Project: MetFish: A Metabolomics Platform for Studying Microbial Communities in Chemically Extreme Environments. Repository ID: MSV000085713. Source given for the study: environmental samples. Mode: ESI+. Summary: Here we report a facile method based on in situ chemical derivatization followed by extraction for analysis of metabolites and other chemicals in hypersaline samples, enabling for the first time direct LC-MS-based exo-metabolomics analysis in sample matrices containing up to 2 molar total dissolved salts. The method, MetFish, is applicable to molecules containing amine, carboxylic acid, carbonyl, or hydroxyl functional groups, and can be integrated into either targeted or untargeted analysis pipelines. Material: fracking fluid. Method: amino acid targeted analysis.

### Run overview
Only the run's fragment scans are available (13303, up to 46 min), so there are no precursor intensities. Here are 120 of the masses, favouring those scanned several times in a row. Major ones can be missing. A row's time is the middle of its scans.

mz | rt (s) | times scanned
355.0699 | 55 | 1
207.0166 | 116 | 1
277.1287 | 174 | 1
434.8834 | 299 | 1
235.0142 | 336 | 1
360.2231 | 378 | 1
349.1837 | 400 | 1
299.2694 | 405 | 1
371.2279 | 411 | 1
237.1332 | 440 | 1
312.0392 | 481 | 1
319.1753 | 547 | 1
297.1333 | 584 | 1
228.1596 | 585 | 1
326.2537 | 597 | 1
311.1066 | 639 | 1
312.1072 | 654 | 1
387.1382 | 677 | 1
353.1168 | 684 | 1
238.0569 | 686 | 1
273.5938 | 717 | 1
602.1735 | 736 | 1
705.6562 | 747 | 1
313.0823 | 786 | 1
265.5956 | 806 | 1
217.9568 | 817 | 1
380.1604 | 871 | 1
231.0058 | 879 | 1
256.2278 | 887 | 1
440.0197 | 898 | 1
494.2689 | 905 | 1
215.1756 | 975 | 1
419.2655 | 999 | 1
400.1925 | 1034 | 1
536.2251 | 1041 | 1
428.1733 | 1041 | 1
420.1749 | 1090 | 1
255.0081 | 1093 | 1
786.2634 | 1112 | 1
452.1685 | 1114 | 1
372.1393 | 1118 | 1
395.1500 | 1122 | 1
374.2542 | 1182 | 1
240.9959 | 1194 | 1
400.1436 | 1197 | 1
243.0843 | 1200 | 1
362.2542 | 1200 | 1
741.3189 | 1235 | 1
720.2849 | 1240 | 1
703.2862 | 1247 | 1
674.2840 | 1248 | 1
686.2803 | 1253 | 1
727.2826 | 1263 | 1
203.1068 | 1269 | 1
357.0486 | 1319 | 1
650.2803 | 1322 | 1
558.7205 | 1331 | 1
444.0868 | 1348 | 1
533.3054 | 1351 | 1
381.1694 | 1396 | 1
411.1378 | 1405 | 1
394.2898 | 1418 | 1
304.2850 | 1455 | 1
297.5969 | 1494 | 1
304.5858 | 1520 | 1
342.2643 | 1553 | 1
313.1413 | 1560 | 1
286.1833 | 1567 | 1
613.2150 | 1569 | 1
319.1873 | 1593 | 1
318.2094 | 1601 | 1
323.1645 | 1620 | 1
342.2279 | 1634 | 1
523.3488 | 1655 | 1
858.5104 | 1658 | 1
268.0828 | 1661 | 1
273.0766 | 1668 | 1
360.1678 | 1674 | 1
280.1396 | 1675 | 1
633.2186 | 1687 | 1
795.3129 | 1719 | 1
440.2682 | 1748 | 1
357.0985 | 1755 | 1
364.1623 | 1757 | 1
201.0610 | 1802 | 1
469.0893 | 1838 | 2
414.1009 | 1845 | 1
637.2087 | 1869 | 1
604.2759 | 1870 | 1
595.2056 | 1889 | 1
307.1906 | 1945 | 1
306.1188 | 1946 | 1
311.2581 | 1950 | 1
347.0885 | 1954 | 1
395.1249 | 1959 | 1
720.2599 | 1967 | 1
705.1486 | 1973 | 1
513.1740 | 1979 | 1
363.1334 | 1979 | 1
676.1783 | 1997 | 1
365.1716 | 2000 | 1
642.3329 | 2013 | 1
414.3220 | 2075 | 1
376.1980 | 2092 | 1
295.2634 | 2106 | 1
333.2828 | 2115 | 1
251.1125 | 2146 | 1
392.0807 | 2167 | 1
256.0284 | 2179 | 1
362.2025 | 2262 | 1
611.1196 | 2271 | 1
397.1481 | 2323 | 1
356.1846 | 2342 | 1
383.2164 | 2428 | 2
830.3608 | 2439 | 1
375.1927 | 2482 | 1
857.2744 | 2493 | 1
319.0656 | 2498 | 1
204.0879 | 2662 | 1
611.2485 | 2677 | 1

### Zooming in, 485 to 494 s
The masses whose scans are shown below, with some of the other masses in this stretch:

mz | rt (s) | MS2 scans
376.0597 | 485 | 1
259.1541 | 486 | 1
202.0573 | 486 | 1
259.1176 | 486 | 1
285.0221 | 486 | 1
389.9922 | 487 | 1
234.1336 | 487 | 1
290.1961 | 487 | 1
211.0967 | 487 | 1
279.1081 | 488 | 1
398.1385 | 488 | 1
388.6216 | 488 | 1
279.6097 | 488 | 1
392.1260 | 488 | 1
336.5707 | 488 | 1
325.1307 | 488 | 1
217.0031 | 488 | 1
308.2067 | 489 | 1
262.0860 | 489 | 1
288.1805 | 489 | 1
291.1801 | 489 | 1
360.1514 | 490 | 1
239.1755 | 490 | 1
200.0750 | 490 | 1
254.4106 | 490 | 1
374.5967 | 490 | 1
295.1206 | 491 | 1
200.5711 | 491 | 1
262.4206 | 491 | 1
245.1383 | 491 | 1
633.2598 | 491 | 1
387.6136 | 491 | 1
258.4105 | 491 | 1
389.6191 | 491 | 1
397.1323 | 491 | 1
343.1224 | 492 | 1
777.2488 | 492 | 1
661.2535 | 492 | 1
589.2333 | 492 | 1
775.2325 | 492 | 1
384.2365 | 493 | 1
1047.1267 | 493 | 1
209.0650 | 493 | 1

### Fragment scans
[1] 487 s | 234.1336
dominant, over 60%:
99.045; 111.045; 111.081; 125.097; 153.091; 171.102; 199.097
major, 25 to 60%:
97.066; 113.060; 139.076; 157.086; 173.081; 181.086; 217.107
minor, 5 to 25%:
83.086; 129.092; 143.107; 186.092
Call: Ion C10H20NO5+, likely [M+NH4]+ of C10H16O5; structure open. Confidence 0.95.
Fragment ions:
  m/z 217.107 C10H17O5+ (loss of NH3)
  m/z 199.097 C10H15O4+ (loss of H2O + NH3)
  m/z 181.086 C10H13O3+ (loss of 2 H2O + NH3)
  m/z 173.081 C8H13O4+ (loss of C2H7NO)
  m/z 157.086 C8H13O3+ (loss of C2H7NO2)
  m/z 153.091 C9H13O2+
  m/z 143.107 C8H15O2+ (loss of C2H5NO3)
  m/z 139.076 C8H11O2+
  m/z 129.092 C7H13O2+
  m/z 125.097 C8H13O+
  m/z 113.060 C6H9O2+
  m/z 111.081 C7H11O+
  m/z 111.045 C6H7O2+
  m/z 99.045 C5H7O2+
  m/z 97.066 C6H9O+
  m/z 83.086 C6H11+

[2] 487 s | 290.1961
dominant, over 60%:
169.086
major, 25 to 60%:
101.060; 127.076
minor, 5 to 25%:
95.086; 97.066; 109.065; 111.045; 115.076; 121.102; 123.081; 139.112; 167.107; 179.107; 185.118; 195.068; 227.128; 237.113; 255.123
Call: Best ion formula, uncertain: C14H28NO5+. Confidence 0.55.
Fragment ions:
  m/z 227.128 C12H19O4+
  m/z 185.118 C10H17O3+
  m/z 179.107 C11H15O2+
  m/z 139.112 C9H15O+
  m/z 127.076 C7H11O2+
  m/z 123.081 C8H11O+
  m/z 121.102 C9H13+
  m/z 115.076 C6H11O2+
  m/z 111.045 C6H7O2+
  m/z 109.065 C7H9O+
  m/z 101.060 C5H9O2+
  m/z 97.066 C6H9O+
  m/z 95.086 C7H11+

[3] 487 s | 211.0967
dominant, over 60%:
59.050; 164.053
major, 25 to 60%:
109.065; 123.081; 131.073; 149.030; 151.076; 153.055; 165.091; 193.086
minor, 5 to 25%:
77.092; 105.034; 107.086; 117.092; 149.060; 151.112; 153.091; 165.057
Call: Ion formula C11H15O4+; adduct and structure open. Confidence 0.99.
Fragment ions:
  m/z 193.086 C11H13O3+ (loss of H2O)
  m/z 165.091 C10H13O2+ (loss of CH2O2)
  m/z 153.091 C9H13O2+ (loss of C2H2O2)
  m/z 153.055 C8H9O3+ (loss of C3H6O)
  m/z 151.076 C9H11O2+ (loss of C2H4O2)
  m/z 149.060 C9H9O2+ (loss of C2H6O2)
  m/z 123.081 C8H11O+ (loss of C3H4O3)
  m/z 109.065 C7H9O+
  m/z 107.086 C8H11+
  m/z 105.034 C7H5O+
  m/z 59.050 C3H7O+

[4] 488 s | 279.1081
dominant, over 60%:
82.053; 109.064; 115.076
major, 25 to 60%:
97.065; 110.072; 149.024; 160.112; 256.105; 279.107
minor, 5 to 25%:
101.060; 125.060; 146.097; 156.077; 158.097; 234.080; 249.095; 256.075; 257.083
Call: Small ions: 125.060 C7H9O2+, 115.076 C6H11O2+, 110.072 C5H8N3+, 101.060 C5H9O2+, 97.065 C6H9O+. Possible markers: 110.072 (histidine immonium).

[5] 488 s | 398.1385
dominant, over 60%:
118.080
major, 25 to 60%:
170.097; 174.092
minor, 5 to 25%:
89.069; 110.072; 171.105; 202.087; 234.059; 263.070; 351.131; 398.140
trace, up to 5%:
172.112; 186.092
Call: Small ions: 110.072 C5H8N3+.

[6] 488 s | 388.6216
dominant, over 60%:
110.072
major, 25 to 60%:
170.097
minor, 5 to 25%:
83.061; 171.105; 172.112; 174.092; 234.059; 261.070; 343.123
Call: Small ions: 172.112 C12H14N+, 110.072 C5H8N3+, 83.061 C4H7N2+. Possible markers: 110.072 (histidine immonium).

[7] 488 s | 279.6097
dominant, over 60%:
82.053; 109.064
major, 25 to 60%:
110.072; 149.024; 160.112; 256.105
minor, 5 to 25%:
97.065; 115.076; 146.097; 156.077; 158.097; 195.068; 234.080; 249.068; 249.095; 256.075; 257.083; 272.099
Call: No annotation.

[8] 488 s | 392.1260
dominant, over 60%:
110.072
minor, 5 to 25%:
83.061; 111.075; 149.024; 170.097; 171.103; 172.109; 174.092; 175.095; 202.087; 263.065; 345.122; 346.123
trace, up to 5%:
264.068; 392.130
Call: Small ions: 110.072 C5H8N3+, 83.061 C4H7N2+. Possible markers: 110.072 (histidine immonium). Formula candidates: C16H21F3N3O3S+, score 0.31.

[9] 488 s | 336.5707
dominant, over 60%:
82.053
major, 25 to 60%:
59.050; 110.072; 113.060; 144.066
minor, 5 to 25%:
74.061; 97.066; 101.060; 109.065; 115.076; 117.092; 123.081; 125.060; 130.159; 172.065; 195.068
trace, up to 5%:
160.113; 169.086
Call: Small ions: 130.159 C8H20N+, 125.060 C7H9O2+, 123.081 C8H11O+, 117.092 C6H13O2+, 115.076 C6H11O2+, 113.060 C6H9O2+, 110.072 C5H8N3+, 109.065 C7H9O+, 101.060 C5H9O2+, 97.066 C6H9O+, 74.061 C3H8NO+, 59.050 C3H7O+. Possible markers: 110.072 (histidine immonium).

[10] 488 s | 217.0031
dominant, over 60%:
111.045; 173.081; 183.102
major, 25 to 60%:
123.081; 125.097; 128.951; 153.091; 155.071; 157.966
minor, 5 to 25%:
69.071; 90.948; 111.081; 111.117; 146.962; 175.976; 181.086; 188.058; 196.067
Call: Unknown.

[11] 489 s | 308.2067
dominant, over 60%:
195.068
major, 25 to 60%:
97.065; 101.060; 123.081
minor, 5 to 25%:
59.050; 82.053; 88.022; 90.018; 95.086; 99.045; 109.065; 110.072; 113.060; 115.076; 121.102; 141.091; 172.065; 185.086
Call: Best ion formula, uncertain: C14H30NO6+. This spectrum alone may not be enough to confirm it. Confidence 0.58.
Fragment ions:
  m/z 141.091 C8H13O2+
  m/z 123.081 C8H11O+
  m/z 121.102 C9H13+
  m/z 115.076 C6H11O2+
  m/z 113.060 C6H9O2+
  m/z 109.065 C7H9O+
  m/z 101.060 C5H9O2+
  m/z 99.045 C5H7O2+
  m/z 97.065 C6H9O+
  m/z 95.086 C7H11+
  m/z 59.050 C3H7O+

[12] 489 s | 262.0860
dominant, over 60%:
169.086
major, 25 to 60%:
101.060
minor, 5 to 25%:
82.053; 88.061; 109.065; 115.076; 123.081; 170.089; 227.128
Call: Formula candidates: C9H16N3O4S+, score 0.57. Top candidate: [M+H]+ of C9H15N3O4S. If C9H16N3O4S+: fragment formulas: 123.081 C8H11O+, 115.076 C6H11O2+, 109.065 C7H9O+, 101.060 C5H9O2+.

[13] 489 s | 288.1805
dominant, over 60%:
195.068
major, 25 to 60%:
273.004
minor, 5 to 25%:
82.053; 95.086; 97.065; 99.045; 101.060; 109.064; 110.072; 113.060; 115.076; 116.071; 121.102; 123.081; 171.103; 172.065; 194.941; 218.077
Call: Small ions: 123.081 C8H11O+, 121.102 C9H13+, 116.071 C5H10NO2+, 115.076 C6H11O2+, 113.060 C6H9O2+, 110.072 C5H8N3+, 101.060 C5H9O2+, 99.045 C5H7O2+, 97.065 C6H9O+, 95.086 C7H11+.

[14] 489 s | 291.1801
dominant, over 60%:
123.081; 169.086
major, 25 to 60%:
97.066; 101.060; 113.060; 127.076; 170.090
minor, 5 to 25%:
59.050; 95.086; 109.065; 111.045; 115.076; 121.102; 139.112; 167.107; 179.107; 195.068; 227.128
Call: Small ions: 139.112 C9H15O+, 127.076 C7H11O2+, 123.081 C8H11O+, 121.102 C9H13+, 115.076 C6H11O2+, 113.060 C6H9O2+, 109.065 C7H9O+, 101.060 C5H9O2+, 97.066 C6H9O+, 95.086 C7H11+, 59.050 C3H7O+. Formula candidates: C14H27O6+, score 0.26.

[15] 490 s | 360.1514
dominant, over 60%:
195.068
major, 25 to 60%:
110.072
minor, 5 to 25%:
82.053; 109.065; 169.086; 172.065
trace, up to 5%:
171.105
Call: Small ions: 110.072 C5H8N3+. Possible markers: 110.072 (histidine immonium). Formula candidates: C15H27N3O3PS+, score 0.23; C13H22N5O7+, score 0.16.

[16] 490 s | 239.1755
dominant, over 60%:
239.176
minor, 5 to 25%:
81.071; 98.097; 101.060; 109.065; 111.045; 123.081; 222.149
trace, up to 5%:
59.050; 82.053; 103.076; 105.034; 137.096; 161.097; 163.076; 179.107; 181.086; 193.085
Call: Best ion formula, uncertain: C13H23N2O2+. Confidence 0.59.
Fragment ions:
  m/z 239.176 precursor
  m/z 222.149 C13H20NO2+ (loss of NH3)
  m/z 179.107 C11H15O2+ (loss of C2H8N2)
  m/z 161.097 C11H13O+
  m/z 137.096 C9H13O+
  m/z 123.081 C8H11O+
  m/z 111.045 C6H7O2+
  m/z 109.065 C7H9O+
  m/z 105.034 C7H5O+
  m/z 103.076 C5H11O2+
  m/z 101.060 C5H9O2+
  m/z 98.097 C6H12N+
  m/z 81.071 C6H9+
  m/z 59.050 C3H7O+

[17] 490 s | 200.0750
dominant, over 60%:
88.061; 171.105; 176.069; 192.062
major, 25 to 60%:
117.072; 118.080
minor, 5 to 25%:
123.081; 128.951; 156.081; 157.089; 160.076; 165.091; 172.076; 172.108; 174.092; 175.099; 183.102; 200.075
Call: Small ions: 123.081 C8H11O+.

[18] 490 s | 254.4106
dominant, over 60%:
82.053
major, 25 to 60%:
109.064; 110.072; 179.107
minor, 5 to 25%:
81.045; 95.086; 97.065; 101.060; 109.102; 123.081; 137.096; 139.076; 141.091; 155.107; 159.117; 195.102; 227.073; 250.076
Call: Unknown.

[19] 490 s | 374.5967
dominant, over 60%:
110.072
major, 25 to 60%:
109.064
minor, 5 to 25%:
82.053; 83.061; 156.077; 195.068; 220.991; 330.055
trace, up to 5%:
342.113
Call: Small ions: 156.077 C6H10N3O2+, 110.072 C5H8N3+, 83.061 C4H7N2+. Possible markers: 110.072 (histidine immonium).

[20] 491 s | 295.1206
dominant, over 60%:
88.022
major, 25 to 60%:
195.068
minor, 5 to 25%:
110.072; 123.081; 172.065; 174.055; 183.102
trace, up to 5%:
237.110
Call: Small ions: 123.081 C8H11O+, 110.072 C5H8N3+.

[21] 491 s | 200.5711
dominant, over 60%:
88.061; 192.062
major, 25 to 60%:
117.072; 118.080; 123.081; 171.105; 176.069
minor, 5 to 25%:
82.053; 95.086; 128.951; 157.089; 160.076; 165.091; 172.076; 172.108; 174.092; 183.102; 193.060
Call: Unassigned.

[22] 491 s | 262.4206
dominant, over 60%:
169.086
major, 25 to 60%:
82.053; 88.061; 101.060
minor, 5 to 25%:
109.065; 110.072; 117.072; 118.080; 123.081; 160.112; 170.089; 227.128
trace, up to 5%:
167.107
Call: Unassigned.

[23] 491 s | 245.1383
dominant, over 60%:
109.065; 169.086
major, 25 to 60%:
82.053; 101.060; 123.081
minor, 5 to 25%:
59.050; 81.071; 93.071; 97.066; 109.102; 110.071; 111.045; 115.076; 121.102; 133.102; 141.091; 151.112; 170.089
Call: Ion formula C12H21O5+; adduct and structure open. Confidence 0.98.
Fragment ions:
  m/z 169.086 C9H13O3+ (loss of C3H8O2)
  m/z 151.112 C10H15O+ (loss of C2H6O4)
  m/z 141.091 C8H13O2+
  m/z 133.102 C10H13+
  m/z 123.081 C8H11O+
  m/z 121.102 C9H13+
  m/z 115.076 C6H11O2+
  m/z 111.045 C6H7O2+
  m/z 109.102 C8H13+
  m/z 109.065 C7H9O+
  m/z 101.060 C5H9O2+
  m/z 97.066 C6H9O+
  m/z 93.071 C7H9+
  m/z 81.071 C6H9+
  m/z 59.050 C3H7O+

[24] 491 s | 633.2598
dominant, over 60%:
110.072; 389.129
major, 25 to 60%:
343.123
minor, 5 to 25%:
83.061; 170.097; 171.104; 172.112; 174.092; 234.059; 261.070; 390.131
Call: Small ions: 172.112 C12H14N+, 110.072 C5H8N3+, 83.061 C4H7N2+. Possible markers: 110.072 (histidine immonium).

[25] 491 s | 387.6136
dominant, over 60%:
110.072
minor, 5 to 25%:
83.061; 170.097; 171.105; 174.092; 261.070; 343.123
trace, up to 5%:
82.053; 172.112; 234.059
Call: Small ions: 110.072 C5H8N3+, 83.061 C4H7N2+. Possible markers: 110.072 (histidine immonium).

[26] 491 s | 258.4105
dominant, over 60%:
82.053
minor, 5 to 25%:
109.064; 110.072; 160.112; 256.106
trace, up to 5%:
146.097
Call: No annotation.

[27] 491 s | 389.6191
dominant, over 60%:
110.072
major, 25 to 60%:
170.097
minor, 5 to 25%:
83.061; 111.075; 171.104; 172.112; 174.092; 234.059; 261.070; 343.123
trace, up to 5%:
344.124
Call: Small ions: 172.112 C12H14N+, 110.072 C5H8N3+, 83.061 C4H7N2+. Possible markers: 110.072 (histidine immonium).

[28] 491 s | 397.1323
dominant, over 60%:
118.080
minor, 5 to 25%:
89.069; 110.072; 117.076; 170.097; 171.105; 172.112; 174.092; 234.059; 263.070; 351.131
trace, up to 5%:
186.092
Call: Small ions: 172.112 C12H14N+, 110.072 C5H8N3+. Possible markers: 110.072 (histidine immonium).

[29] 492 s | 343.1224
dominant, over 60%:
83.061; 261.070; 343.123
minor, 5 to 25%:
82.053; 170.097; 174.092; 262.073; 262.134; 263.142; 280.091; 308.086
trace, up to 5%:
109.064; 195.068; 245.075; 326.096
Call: Likely calcium adduct ion: CaC15H26NO3Cl+. Confidence 0.51.

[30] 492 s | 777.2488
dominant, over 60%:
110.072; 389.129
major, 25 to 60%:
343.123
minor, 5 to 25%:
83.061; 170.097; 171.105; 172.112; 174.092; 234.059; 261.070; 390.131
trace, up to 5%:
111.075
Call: Best ion formula, uncertain: C36H41N8O8S2+. This ion alone may not settle the call. Confidence 0.52.
Fragment ions:
  m/z 172.112 C12H14N+
  m/z 110.072 C5H8N3+
  m/z 83.061 C4H7N2+

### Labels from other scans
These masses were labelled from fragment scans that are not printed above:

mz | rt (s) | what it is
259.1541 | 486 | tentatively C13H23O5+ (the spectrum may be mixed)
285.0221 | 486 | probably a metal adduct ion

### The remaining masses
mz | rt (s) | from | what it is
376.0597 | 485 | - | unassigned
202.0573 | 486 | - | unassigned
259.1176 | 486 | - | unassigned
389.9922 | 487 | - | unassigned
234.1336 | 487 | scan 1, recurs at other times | probably C10H16O5 [M+NH4]+ (perhaps background, or a peak's tail)
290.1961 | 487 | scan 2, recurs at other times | tentatively C14H28NO5+ (perhaps background, or a peak's tail)
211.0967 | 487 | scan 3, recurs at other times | C11H15O4+ (perhaps background, or a peak's tail)
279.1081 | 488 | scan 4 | unassigned
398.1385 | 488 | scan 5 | unassigned
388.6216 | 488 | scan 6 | unassigned
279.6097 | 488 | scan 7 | unassigned
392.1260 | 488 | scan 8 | unassigned
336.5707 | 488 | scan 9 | unassigned
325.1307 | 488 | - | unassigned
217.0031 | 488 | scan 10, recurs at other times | unassigned (perhaps background, or a peak's tail)
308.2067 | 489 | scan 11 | tentatively C14H30NO6+
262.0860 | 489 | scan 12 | unassigned
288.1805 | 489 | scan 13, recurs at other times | unassigned (perhaps background, or a peak's tail)
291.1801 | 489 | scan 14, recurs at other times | unassigned (perhaps background, or a peak's tail)
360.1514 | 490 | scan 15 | unassigned
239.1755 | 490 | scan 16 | tentatively C13H23N2O2+
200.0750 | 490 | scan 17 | unassigned
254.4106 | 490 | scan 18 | unassigned
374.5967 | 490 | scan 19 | unassigned
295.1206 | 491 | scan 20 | unassigned
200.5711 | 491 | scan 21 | unassigned
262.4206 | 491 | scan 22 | unassigned
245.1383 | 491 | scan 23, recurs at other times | C12H21O5+ (perhaps background, or a peak's tail)
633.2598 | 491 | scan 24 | unassigned
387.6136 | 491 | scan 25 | unassigned
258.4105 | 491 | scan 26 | unassigned
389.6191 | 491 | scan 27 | unassigned
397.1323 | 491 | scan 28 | unassigned
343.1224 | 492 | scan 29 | probably a calcium adduct ion
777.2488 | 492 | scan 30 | tentatively C36H41N8O8S2+
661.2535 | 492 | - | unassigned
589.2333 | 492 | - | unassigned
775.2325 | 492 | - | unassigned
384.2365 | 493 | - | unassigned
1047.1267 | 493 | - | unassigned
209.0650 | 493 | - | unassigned